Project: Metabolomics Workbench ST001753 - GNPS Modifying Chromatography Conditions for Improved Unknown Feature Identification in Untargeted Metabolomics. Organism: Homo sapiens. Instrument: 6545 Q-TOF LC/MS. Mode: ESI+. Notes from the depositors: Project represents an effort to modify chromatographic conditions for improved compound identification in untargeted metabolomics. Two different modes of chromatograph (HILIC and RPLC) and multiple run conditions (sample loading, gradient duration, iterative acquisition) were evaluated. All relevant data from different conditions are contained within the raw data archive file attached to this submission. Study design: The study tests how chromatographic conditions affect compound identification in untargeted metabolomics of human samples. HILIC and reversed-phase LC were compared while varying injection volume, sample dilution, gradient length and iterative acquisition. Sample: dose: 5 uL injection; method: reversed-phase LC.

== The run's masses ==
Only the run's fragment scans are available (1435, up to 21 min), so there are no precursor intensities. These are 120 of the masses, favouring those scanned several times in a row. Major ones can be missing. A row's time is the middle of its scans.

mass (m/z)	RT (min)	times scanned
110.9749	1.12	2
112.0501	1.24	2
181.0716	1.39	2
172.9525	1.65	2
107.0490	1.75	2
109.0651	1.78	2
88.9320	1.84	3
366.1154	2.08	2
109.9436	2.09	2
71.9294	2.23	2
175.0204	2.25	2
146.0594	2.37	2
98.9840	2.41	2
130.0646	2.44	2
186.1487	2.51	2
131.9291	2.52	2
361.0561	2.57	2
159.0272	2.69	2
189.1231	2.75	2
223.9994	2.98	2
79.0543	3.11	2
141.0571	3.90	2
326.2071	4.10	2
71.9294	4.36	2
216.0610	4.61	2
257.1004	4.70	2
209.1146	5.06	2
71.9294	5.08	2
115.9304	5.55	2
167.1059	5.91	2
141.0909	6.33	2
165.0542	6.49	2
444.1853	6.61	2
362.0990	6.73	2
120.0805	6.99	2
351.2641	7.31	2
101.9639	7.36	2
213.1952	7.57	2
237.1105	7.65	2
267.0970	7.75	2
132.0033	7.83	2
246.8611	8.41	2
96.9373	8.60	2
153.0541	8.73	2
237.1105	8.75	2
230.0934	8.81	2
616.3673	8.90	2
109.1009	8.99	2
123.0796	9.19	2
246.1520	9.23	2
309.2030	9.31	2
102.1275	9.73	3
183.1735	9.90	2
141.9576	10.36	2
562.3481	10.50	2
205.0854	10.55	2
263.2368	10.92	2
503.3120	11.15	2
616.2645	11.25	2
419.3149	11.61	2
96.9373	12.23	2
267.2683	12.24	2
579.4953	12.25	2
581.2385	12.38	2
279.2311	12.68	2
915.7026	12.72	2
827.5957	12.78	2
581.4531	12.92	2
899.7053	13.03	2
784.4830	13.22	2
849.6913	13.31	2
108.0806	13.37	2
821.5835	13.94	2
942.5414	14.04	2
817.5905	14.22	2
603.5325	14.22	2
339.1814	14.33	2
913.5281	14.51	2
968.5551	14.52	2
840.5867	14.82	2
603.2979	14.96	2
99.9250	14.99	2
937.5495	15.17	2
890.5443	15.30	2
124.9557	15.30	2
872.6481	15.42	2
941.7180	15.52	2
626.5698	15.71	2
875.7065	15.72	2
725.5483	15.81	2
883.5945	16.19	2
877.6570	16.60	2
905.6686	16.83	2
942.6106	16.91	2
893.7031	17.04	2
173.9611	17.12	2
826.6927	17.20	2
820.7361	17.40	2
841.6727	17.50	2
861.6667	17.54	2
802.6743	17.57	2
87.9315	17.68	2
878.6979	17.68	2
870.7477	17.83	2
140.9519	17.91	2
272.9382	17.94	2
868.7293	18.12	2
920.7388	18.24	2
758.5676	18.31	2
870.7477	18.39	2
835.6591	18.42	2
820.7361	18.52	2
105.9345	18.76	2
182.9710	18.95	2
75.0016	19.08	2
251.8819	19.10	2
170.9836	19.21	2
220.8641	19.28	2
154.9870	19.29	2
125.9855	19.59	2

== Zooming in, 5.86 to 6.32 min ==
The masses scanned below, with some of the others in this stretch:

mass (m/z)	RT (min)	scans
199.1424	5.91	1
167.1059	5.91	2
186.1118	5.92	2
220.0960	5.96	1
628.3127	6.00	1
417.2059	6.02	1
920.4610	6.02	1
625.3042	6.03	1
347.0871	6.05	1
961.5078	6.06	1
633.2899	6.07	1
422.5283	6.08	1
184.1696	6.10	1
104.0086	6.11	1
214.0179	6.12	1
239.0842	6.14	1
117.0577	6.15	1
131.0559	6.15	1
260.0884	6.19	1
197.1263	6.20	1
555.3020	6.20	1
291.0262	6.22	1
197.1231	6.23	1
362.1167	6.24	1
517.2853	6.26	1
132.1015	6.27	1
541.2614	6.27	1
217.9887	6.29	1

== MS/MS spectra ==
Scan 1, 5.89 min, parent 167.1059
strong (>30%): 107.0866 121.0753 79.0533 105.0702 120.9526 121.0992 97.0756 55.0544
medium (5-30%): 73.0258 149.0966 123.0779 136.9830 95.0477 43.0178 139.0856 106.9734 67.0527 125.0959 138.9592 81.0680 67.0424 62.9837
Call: Mass differences fit C2H2O to 125.0959, CH2O2 to 121.0992. Small ions: 149.0966 C10H13O+, 107.0866 C8H11+, 105.0702 C8H9+, 97.0756 C5H9N2+, 55.0544 C4H7+, 43.0178 C2H3O+.

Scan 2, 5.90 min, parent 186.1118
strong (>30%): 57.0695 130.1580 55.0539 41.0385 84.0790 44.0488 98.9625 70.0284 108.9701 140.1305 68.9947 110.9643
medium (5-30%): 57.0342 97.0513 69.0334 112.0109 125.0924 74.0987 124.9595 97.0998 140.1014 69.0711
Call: Tentative composition C9H16NO3+.

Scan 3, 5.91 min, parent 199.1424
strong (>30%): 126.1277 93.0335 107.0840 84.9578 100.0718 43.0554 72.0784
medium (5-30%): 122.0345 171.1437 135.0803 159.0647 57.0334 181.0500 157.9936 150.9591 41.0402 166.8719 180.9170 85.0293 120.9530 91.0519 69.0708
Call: Small ions: 126.1277 C8H16N+, 57.0334 C3H5O+, 43.0554 C3H7+.

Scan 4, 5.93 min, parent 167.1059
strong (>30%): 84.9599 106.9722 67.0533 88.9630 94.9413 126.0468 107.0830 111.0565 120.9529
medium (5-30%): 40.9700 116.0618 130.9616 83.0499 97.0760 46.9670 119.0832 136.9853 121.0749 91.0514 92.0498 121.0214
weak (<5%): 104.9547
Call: Ion formula C10H15O2+; adduct and structure open. A better scan would help confirm this. Much of the strong signal is not assigned to this ion.

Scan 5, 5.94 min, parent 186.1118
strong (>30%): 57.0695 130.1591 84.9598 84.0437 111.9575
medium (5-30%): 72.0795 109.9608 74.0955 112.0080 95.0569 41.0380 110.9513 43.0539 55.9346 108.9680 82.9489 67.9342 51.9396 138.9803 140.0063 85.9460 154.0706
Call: Tentative composition C9H16NO3+.

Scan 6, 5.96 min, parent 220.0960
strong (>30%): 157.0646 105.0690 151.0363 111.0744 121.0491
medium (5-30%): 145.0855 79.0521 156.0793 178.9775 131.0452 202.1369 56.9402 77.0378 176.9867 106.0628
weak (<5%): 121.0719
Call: Tentative composition C12H14NO3+.

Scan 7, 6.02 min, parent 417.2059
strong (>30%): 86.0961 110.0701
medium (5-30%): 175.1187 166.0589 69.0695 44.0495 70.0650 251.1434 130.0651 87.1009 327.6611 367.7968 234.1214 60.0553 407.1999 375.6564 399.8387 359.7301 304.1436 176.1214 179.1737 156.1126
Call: Small ions: 130.0651 C9H8N+, 86.0961 C5H12N+, 70.0650 C4H8N+, 69.0695 C5H9+, 44.0495 C2H6N+. Possible markers: 86.0961 (leucine or isoleucine immonium).

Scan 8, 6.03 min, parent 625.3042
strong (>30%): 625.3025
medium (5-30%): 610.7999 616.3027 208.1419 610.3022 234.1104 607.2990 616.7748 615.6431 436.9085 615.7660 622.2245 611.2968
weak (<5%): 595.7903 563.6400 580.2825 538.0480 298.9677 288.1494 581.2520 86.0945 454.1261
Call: Mass differences fit CH3NO to 580.2825.

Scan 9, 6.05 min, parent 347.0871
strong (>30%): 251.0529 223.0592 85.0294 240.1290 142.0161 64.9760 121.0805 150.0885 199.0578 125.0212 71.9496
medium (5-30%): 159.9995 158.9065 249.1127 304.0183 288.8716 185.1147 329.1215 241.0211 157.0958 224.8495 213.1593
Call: Small ions: 85.0294 C4H5O2+.

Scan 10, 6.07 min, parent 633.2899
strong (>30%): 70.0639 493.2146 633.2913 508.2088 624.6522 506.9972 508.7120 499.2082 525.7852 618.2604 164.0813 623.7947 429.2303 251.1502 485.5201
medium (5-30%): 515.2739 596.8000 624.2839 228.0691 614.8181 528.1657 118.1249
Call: Small ions: 70.0639 C4H8N+. Possible markers: 70.0639 (proline immonium).

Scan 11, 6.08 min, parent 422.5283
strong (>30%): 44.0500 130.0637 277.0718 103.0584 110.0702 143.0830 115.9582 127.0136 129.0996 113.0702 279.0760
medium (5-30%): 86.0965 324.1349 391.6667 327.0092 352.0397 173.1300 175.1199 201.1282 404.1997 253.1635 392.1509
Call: Small ions: 86.0965 C5H12N+, 44.0500 C2H6N+. Possible markers: 86.0965 (leucine or isoleucine immonium).

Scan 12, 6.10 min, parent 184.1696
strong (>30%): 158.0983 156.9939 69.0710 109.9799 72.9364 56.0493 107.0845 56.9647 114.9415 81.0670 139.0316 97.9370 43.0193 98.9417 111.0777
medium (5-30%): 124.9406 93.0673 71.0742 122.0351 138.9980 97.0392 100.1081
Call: Ion formula C11H22NO+; adduct and structure open. Much of the strong signal is not assigned to this ion.

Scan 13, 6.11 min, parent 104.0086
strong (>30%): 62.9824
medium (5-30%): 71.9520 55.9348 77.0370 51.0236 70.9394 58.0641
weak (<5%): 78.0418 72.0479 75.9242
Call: Likely inorganic or metal-containing ion. Confidence 0.80.

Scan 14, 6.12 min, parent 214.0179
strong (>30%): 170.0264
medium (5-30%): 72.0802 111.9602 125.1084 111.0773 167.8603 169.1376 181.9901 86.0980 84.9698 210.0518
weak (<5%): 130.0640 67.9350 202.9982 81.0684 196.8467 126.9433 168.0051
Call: Formula candidates: C8H8NO4S+ 0.21.

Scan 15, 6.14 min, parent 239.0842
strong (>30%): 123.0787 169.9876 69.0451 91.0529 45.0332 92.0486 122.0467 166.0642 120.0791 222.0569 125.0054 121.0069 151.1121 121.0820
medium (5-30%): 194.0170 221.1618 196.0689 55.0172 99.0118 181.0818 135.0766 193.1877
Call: Mass differences fit NH3 to 222.0569. Small ions: 151.1121 C10H15O+, 69.0451 C3H5N2+, 55.0172 C3H3O+, 45.0332 C2H5O+.

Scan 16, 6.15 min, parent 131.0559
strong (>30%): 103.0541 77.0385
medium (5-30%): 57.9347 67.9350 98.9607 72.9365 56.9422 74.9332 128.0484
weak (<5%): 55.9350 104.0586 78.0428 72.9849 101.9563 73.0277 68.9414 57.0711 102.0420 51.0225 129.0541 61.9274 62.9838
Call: Not annotated.

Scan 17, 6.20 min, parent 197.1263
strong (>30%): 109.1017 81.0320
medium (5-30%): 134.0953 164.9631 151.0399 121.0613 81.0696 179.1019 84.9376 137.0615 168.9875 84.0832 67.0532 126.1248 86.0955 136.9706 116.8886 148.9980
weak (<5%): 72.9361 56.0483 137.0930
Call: Small ions: 86.0955 C5H12N+, 81.0696 C6H9+.

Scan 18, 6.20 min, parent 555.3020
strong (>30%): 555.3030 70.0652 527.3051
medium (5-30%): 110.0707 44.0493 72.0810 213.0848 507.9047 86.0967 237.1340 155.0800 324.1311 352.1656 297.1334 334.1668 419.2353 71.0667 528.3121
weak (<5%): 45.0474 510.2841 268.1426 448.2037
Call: Mass differences fit CO to 527.3051. Small ions: 86.0967 C5H12N+, 72.0810 C4H10N+, 70.0652 C4H8N+, 44.0493 C2H6N+. Possible markers: 70.0652 (proline immonium).

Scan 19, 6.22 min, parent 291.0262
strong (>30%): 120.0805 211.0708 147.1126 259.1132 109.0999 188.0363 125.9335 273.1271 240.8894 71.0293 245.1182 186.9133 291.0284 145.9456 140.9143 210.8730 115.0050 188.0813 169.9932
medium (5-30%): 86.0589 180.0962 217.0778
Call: Small ions: 86.0589 C4H8NO+.

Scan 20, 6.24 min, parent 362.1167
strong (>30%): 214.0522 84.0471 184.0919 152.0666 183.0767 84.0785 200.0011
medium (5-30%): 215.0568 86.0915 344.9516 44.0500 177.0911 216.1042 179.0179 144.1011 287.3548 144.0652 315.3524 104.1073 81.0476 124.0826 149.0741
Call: [M+H]+ of C17H19N3O4S; best candidate, uncertain: 5-hydroxyomeprazole, COc1ccc2nc([S+]([O-])Cc3ncc(CO)c(OC)c3C)[nH]c2c1. Confidence 0.62. Class: Benzimidazoles.
Ranked candidates for C17H19N3O4S [M+H]+: 5-hydroxyomeprazole, COc1ccc2nc([S+]([O-])Cc3ncc(CO)c(OC)c3C)[nH]c2c1 0.62 | COc1ccc2nc([S+]([O-])Cc3c(C)c(OC)c(C)c[n+]3[O-])[nH]c2c1 0.06 | none of these 0.32
Assigned peaks: 44.0500 = C2H6N+ | 104.1073 = C5H14NO+ | 144.0652 = C6H10NO3+ | 144.1011 = C7H14NO2+ | 149.0741 = C5H13N2OS+ | 152.0666 = C3H10N3O4+ | 177.0911 = C11H13O2+ | 183.0767 = C8H11N2O3+ | 200.0011 = C7H6NO4S+ | 214.0522 = C9H12NO3S+

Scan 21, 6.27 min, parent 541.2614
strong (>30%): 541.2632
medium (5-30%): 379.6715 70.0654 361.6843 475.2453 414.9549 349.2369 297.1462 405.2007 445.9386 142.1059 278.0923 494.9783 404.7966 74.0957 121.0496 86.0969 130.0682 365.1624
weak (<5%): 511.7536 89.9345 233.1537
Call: Small ions: 86.0969 C5H12N+, 74.0957 C4H12N+, 70.0654 C4H8N+. Possible markers: 86.0969 (leucine or isoleucine immonium), 70.0654 (proline immonium).

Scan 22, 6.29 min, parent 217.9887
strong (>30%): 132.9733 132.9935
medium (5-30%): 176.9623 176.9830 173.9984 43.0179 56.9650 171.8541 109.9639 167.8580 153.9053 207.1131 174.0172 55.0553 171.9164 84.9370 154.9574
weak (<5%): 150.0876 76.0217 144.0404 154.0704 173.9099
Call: Mass differences fit CO2 to 173.9984.

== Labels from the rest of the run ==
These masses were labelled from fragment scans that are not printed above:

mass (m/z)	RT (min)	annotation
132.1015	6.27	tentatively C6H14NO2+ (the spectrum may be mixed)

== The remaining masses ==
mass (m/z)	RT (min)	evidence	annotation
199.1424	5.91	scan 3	unknown
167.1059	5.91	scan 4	probably C10H15O2+ (the spectrum may be mixed)
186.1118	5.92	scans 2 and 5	tentatively C9H16NO3+
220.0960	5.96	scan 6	tentatively C12H14NO3+
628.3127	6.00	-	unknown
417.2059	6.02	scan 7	unknown
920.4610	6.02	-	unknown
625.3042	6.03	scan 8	unknown
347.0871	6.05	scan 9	unknown
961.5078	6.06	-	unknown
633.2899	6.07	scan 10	unknown
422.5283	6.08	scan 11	unknown
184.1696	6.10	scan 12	probably C11H22NO+ (the spectrum may be mixed)
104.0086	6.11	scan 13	probably an inorganic or metal-containing ion
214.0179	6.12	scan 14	unknown
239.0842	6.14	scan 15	unknown
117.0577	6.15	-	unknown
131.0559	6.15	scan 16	unknown
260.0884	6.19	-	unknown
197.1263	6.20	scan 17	unknown
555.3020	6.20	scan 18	unknown
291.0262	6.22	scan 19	unknown
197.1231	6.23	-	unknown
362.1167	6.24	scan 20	tentatively 5-hydroxyomeprazole, C17H19N3O4S [M+H]+
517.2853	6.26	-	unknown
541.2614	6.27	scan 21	unknown
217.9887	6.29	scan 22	unknown